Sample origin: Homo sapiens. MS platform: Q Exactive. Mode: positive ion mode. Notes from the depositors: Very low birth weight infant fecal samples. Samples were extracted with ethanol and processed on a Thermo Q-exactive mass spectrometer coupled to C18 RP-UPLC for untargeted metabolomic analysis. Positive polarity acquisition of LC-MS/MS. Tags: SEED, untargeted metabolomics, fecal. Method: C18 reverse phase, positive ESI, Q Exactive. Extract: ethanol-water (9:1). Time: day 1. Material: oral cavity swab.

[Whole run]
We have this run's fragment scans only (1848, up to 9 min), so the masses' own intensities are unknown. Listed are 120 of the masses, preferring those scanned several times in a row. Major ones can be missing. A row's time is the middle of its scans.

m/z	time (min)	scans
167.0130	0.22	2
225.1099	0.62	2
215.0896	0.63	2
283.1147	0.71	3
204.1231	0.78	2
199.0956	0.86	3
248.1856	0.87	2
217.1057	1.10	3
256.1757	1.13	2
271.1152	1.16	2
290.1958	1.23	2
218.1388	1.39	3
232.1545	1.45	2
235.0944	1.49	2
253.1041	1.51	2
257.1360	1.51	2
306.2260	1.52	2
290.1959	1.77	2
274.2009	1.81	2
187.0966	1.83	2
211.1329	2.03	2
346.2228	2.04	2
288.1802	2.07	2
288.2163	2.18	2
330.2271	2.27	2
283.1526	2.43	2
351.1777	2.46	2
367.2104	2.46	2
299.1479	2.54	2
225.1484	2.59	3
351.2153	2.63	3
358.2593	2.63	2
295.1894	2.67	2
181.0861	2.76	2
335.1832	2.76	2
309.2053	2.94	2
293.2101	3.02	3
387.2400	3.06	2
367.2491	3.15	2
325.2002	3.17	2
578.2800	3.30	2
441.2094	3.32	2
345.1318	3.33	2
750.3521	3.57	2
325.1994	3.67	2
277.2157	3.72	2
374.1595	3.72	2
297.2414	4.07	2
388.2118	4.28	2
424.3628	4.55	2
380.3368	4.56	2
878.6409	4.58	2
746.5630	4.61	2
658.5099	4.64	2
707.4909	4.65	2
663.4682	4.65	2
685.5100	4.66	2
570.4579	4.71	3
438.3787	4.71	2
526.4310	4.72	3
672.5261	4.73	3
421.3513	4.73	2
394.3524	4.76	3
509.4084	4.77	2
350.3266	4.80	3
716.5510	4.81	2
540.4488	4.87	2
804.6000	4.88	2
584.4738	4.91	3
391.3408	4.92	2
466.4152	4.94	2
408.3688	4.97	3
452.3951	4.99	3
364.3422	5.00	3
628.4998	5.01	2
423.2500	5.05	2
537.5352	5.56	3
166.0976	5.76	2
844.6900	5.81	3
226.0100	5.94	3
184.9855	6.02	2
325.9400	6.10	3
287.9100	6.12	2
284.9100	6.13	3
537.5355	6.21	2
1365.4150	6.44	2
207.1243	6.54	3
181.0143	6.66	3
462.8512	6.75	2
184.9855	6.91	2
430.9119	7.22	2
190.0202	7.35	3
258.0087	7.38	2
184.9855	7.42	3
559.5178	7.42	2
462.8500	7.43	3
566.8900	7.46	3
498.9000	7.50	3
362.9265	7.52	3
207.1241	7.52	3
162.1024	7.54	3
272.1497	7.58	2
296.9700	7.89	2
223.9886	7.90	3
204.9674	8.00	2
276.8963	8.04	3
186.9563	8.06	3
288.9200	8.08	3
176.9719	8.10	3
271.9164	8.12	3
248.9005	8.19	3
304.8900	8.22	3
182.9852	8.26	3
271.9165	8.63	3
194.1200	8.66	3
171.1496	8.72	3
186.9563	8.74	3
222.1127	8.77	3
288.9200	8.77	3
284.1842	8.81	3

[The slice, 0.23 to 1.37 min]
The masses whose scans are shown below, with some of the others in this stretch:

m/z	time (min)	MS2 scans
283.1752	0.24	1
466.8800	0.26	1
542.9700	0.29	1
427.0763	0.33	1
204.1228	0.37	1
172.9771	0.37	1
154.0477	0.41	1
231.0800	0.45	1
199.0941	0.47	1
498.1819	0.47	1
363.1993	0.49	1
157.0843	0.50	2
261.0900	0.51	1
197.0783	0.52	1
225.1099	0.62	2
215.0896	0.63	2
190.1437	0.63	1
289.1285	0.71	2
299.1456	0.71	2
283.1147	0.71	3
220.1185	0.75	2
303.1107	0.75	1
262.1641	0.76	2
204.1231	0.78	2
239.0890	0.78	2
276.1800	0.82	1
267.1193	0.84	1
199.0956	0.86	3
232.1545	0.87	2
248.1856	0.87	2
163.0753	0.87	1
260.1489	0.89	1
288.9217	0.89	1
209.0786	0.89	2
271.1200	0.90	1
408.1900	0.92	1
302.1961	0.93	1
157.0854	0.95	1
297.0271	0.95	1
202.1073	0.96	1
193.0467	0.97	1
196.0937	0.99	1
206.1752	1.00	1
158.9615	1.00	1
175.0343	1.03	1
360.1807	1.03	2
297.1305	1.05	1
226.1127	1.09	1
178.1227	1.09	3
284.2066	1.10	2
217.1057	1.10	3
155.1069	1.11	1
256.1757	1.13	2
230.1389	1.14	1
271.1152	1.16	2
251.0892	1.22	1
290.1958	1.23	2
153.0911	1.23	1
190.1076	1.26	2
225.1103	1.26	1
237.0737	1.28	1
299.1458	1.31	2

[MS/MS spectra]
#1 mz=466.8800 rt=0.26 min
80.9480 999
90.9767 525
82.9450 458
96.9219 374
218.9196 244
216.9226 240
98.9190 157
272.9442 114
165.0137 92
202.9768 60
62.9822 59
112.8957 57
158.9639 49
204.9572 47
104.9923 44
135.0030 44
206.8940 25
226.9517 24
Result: Likely inorganic or metal-containing ion. (p = 0.80)

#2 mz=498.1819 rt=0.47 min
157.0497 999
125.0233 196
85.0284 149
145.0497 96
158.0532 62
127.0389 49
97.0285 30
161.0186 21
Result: Ion C19H32NO14+, likely [M+NH4]+ of C19H28O14; structure open. (p = 0.99).
Fragment ions: 85.0284 C4H5O2+ | 125.0233 C6H5O3+ | 127.0389 C6H7O3+ | 145.0497 C6H9O4+ | 157.0497 C7H9O4+
Ranked candidates for C19H28O14 [M+NH4]+: 0.09 COc1cc(OC2OC(COC3OC(CO)C(O)C(O)C3O)C(O)C(O)C2O)cc(O)c1O (in silico) | 0.04 COc1c(O)cc(OC2OC(COC3OC(CO)C(O)C(O)C3O)C(O)C(O)C2O)cc1O (in silico) | 0.87 none of these

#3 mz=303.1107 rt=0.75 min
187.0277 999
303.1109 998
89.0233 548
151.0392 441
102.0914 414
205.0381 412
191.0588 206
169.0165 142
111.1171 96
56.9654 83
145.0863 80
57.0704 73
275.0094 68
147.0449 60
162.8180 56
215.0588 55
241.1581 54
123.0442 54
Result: Low-mass fragments fit 111.1171 C8H15+, 89.0233 C3H5O3+, 57.0704 C4H9+.

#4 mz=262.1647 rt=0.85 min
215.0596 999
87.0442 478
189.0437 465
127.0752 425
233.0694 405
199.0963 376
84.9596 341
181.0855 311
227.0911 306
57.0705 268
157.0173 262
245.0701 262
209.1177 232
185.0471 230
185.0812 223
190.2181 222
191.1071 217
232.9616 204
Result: Composition C12H24NO5+; not identified further. This scan alone may not settle the call.

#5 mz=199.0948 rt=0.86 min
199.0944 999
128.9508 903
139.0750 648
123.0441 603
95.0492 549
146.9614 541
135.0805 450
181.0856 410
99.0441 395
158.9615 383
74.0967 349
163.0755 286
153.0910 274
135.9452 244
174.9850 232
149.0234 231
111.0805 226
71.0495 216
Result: Mass differences fit H2O to 181.0856, C2H4O2 to 139.0750.

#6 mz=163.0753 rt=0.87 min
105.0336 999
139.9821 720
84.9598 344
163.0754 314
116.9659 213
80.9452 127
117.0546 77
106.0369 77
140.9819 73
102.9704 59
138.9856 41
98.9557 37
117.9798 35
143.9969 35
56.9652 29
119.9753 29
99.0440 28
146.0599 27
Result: Composition C10H11O2+; not identified further. Some main peaks are unassigned, so the spectrum may be mixed.

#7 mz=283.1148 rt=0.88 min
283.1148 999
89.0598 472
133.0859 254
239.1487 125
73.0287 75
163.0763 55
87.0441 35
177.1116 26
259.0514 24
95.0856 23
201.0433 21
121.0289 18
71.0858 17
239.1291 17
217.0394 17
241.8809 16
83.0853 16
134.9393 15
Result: Ion formula probably C12H20NaO6+. (p = 0.52).
Fragment ions: 73.0287 C3H5O2+ | 87.0441 C4H7O2+ | 89.0598 C4H9O2+ | 95.0856 C7H11+ | 133.0859 C6H13O3+ | 163.0763 C10H11O2+ | 177.1116 C8H17O4+ | 283.1148 C12H20NaO6+ precursor

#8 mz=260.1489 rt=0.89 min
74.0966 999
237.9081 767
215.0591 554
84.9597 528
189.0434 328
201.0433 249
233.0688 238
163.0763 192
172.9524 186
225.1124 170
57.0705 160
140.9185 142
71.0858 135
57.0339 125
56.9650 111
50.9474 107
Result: Ion formula probably C12H22NO5+. Some main peaks are unassigned, so the spectrum may be mixed.

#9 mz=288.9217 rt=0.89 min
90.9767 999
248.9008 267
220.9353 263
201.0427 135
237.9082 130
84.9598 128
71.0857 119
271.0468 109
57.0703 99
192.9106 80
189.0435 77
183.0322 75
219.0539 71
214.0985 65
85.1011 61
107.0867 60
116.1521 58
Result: Likely inorganic or metal-containing ion. (p = 0.80)

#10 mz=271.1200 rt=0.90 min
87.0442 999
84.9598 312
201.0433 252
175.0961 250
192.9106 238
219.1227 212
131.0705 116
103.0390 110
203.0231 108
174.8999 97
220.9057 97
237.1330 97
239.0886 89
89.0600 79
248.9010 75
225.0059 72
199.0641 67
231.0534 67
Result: Low-mass fragments fit 89.0600 C4H9O2+, 87.0442 C4H7O2+.

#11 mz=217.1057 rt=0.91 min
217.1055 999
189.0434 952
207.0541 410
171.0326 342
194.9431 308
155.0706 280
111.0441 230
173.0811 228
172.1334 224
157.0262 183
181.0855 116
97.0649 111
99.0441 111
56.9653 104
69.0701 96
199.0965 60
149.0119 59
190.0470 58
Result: Ion formula probably C9H14N4NaO+. This scan alone may not settle the call. Some main peaks are unassigned, so the spectrum may be mixed.

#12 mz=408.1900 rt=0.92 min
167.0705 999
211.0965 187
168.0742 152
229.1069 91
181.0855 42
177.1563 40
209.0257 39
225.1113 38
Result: Ion C17H30NO10+, likely [M+NH4]+ of C17H26O10; structure open. (p = 0.94).
Fragment ions: 167.0705 C9H11O3+ | 181.0855 C10H13O3+ | 211.0965 C11H15O4+ | 229.1069 C11H17O5+
Ranked candidates for C17H26O10 [M+NH4]+: 0.18 COc1cc(CC(O)CO)cc(OC)c1OC1OC(CO)C(O)C(O)C1O | 0.07 Todatriol glucoside, COc1cc(CC(O)COC2OC(CO)C(O)C(O)C2O)cc(O)c1OC | 0.04 COc1cc(CC(O)COC2OC(CO)C(O)C(O)C2O)cc(OC)c1O | 0.03 COc1cc(CC(CO)OC2OC(CO)C(O)C(O)C2O)cc(OC)c1O (in silico) | 0.68 none of these

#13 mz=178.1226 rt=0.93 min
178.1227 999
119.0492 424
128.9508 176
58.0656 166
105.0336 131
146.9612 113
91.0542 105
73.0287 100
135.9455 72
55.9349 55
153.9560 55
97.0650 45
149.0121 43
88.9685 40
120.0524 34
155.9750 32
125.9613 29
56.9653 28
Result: Ion C11H16NO+, likely [M]+ of C11H16NO; structure open. (p = 0.82).
Fragment ions: 58.0656 C3H8N+ | 91.0542 C7H7+ loss of C4H9NO | 97.0650 C6H9O+ loss of C5H7N | 105.0336 C7H5O+ loss of C4H11N | 119.0492 C8H7O+ loss of C3H9N | 178.1227 C11H16NO+ precursor
Ranked candidates for C11H16NO [M]+: 0.51 trimethyl(phenacyl)azanium, C[N+](C)(C)CC(=O)c1ccccc1 | 0.49 none of these

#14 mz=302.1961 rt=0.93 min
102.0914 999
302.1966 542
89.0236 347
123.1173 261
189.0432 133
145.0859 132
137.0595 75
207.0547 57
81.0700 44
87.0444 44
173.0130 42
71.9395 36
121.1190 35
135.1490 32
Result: Tentatively CC1(C)CC(OC(=O)CCC(=O)O)CC(C)(C)N1CCO (C15H27NO5, [M+H]+). (p = 0.58).
Fragment ions: 81.0700 C6H9+ | 87.0444 C4H7O2+ | 89.0236 C3H5O3+ | 102.0914 C5H12NO+ | 123.1173 C9H15+ | 137.0595 C8H9O2+ | 145.0859 C7H13O3+ | 302.1966 C15H28NO5+ precursor
Ranked candidates for C15H27NO5 [M+H]+: 0.58 CC1(C)CC(OC(=O)CCC(=O)O)CC(C)(C)N1CCO | 0.05 CC1(C)CC(O)CC(C)(C)N1CCOC(=O)CCC(=O)O | 0.04 CCON1C(C)(C)CC(OC(=O)CCC(=O)O)CC1(C)C | 0.03 CC(O)N1C(C)(C)CC(OC(=O)CCC(=O)O)CC1(C)C | 0.30 none of these

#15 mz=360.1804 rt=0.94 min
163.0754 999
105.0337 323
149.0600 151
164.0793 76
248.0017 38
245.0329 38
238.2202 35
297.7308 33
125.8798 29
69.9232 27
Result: Tentatively Di(propylene glycol) dibenzoate, CC(COCC(C)OC(=O)c1ccccc1)OC(=O)c1ccccc1 (C20H22O5, [M+NH4]+). (p = 0.61). Class: Benzene and substituted derivatives.
Fragment ions: 105.0337 C7H5O+ | 149.0600 C9H9O2+ | 163.0754 C10H11O2+
Ranked candidates for C20H22O5 [M+NH4]+: 0.61 Di(propylene glycol) dibenzoate, CC(COCC(C)OC(=O)c1ccccc1)OC(=O)c1ccccc1 | 0.14 2-(2-benzoyloxypropoxy)propyl benzoate, CC(COC(=O)c1ccccc1)OCC(C)OC(=O)c1ccccc1 | 0.06 2-(1-benzoyloxypropan-2-yloxy)propyl benzoate, CC(COC(=O)c1ccccc1)OC(C)COC(=O)c1ccccc1 | 0.04 3-(3-benzoyloxypropoxy)propyl benzoate, O=C(OCCCOCCCOC(=O)c1ccccc1)c1ccccc1 | 0.15 none of these

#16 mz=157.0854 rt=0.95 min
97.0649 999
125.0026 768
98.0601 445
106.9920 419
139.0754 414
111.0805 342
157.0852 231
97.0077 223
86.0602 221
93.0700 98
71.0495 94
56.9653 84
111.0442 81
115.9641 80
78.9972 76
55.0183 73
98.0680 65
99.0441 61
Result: Composition C8H13O3+; not identified further. This scan alone may not settle the call.

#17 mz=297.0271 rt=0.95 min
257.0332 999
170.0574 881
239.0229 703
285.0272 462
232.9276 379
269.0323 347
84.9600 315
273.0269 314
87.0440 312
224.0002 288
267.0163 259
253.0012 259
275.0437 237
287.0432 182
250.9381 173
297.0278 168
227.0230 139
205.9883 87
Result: Mass differences fit CO to 269.0323, CH2O to 267.0163. Low-mass fragments fit 87.0440 C4H7O2+. Ranked ion formulas (unconfirmed): C11H10N2O6P+, score 0.33.

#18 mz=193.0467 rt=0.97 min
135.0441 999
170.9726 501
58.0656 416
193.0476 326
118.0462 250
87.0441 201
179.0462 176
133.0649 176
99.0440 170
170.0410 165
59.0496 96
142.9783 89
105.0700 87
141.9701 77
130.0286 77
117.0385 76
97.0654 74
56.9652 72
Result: Composition C8H10NaO4+; not identified further. Another ion of the same compound would help confirm this.

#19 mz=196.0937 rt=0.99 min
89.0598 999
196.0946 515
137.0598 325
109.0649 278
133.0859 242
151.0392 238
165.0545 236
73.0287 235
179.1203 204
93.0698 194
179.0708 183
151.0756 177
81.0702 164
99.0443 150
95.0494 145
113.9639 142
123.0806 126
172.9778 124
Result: Composition C8H15NNaO3+; not identified further. Another ion of the same compound would help confirm this. (p = 0.91).
Fragment ions: 73.0287 C3H5O2+ | 81.0702 C6H9+ | 89.0598 C4H9O2+ | 93.0698 C7H9+ | 95.0494 C6H7O+ | 99.0443 C5H7O2+ loss of C3H8NNaO | 109.0649 C7H9O+ | 123.0806 C8H11O+ | 133.0859 C6H13O3+ loss of C2H2NNa | 137.0598 C8H9O2+ | 196.0946 C8H15NNaO3+ precursor

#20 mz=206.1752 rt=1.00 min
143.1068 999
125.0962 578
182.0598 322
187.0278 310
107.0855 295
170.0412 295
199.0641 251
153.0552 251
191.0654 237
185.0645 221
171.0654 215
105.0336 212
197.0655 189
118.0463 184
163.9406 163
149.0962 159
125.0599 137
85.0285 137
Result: Ion C10H24NO3+, likely [M+NH4]+ of C10H20O3; structure open. Some main peaks are unassigned, so the spectrum may be mixed.

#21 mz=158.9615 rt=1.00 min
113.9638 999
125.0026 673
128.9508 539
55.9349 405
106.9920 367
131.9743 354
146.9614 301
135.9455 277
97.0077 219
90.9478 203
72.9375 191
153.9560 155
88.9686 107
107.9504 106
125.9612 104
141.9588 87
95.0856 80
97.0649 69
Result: Likely salt cluster ion. (p = 0.80)

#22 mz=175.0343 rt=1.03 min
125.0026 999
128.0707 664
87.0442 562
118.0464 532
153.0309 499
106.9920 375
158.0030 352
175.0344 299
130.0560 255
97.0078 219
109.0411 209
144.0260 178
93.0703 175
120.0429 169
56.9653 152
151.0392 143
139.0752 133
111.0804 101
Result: Not annotated.

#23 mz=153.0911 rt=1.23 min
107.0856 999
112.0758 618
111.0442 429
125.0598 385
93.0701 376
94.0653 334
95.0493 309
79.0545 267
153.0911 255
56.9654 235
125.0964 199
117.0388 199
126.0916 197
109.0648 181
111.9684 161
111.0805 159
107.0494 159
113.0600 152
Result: Ion C9H13O2+, likely [M+H]+ of C9H12O2; structure open. (p = 0.86).
Fragment ions: 79.0545 C6H7+ loss of C3H6O2 | 93.0701 C7H9+ loss of C2H4O2 | 95.0493 C6H7O+ loss of C3H6O | 107.0494 C7H7O+ loss of C2H6O | 107.0856 C8H11+ loss of CH2O2 | 109.0648 C7H9O+ loss of C2H4O | 111.0442 C6H7O2+ loss of C3H6 | 111.0805 C7H11O+ loss of C2H2O | 113.0600 C6H9O2+ loss of C3H4 | 125.0598 C7H9O2+ loss of C2H4 | 125.0964 C8H13O+ loss of CO | 153.0911 C9H13O2+ precursor

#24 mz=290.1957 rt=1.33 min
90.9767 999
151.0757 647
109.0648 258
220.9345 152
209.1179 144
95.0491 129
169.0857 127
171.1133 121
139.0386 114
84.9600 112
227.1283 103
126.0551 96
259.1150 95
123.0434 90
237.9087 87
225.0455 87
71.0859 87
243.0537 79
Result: Ion formula probably C14H28NO5+. This scan alone may not settle the call.

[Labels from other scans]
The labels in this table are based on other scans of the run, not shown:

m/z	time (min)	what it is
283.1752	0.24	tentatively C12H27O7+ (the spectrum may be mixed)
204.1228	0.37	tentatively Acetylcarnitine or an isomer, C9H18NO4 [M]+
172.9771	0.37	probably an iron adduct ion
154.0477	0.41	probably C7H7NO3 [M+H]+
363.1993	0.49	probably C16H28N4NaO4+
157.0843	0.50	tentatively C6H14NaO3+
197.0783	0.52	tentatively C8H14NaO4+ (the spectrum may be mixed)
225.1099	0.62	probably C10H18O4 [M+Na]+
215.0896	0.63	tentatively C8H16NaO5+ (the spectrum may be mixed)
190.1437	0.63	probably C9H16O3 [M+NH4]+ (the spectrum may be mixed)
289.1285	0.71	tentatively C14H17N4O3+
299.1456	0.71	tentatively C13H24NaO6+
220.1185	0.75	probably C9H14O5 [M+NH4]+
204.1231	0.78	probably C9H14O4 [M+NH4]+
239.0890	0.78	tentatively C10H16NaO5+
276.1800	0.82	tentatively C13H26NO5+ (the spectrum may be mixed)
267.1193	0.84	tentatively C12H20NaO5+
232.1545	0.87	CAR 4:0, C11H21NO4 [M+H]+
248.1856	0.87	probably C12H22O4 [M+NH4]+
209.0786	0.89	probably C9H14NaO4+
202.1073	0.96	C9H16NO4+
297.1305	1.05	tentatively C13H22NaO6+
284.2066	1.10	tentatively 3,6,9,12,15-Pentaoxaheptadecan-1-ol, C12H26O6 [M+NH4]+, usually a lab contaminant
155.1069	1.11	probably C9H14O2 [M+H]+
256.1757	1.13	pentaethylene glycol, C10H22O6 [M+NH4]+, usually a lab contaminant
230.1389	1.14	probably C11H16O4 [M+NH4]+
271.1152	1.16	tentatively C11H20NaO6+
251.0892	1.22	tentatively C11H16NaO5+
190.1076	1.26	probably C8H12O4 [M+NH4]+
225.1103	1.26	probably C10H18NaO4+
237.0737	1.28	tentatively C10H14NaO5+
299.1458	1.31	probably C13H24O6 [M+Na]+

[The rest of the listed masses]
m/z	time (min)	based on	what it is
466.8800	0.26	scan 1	probably an inorganic or metal-containing ion
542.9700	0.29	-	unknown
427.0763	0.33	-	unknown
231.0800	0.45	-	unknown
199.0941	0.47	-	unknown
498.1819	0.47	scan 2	probably C19H28O14 [M+NH4]+
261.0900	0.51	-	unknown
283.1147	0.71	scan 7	tentatively C12H20NaO6+
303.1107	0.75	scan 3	unknown
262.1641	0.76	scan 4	probably C12H24NO5+
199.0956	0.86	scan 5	unknown
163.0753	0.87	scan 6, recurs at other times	probably C10H11O2+ (the spectrum may be mixed) (perhaps background, or a peak's tail)
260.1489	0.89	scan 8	tentatively C12H22NO5+ (the spectrum may be mixed)
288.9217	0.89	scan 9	probably an inorganic or metal-containing ion
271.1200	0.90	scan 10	unknown
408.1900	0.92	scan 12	probably C17H26O10 [M+NH4]+
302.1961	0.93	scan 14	tentatively CC1(C)CC(OC(=O)CCC(=O)O)CC(C)(C)N1CCO, C15H27NO5 [M+H]+, usually a lab contaminant
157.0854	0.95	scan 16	probably C8H13O3+
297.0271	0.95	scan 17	unknown
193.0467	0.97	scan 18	probably C8H10NaO4+
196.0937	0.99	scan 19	probably C8H15NNaO3+
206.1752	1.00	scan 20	probably C10H20O3 [M+NH4]+ (the spectrum may be mixed)
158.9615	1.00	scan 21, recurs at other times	probably a salt cluster ion (perhaps background, or a peak's tail)
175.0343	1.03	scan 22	unknown
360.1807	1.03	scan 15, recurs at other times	tentatively Di(propylene glycol) dibenzoate, C20H22O5 [M+NH4]+, usually a lab contaminant (perhaps background, or a peak's tail)
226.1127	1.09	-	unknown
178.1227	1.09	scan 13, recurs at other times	probably C11H16NO [M]+ (perhaps background, or a peak's tail)
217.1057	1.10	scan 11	tentatively C9H14N4NaO+ (the spectrum may be mixed)
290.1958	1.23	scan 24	tentatively C14H28NO5+
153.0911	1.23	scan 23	probably C9H12O2 [M+H]+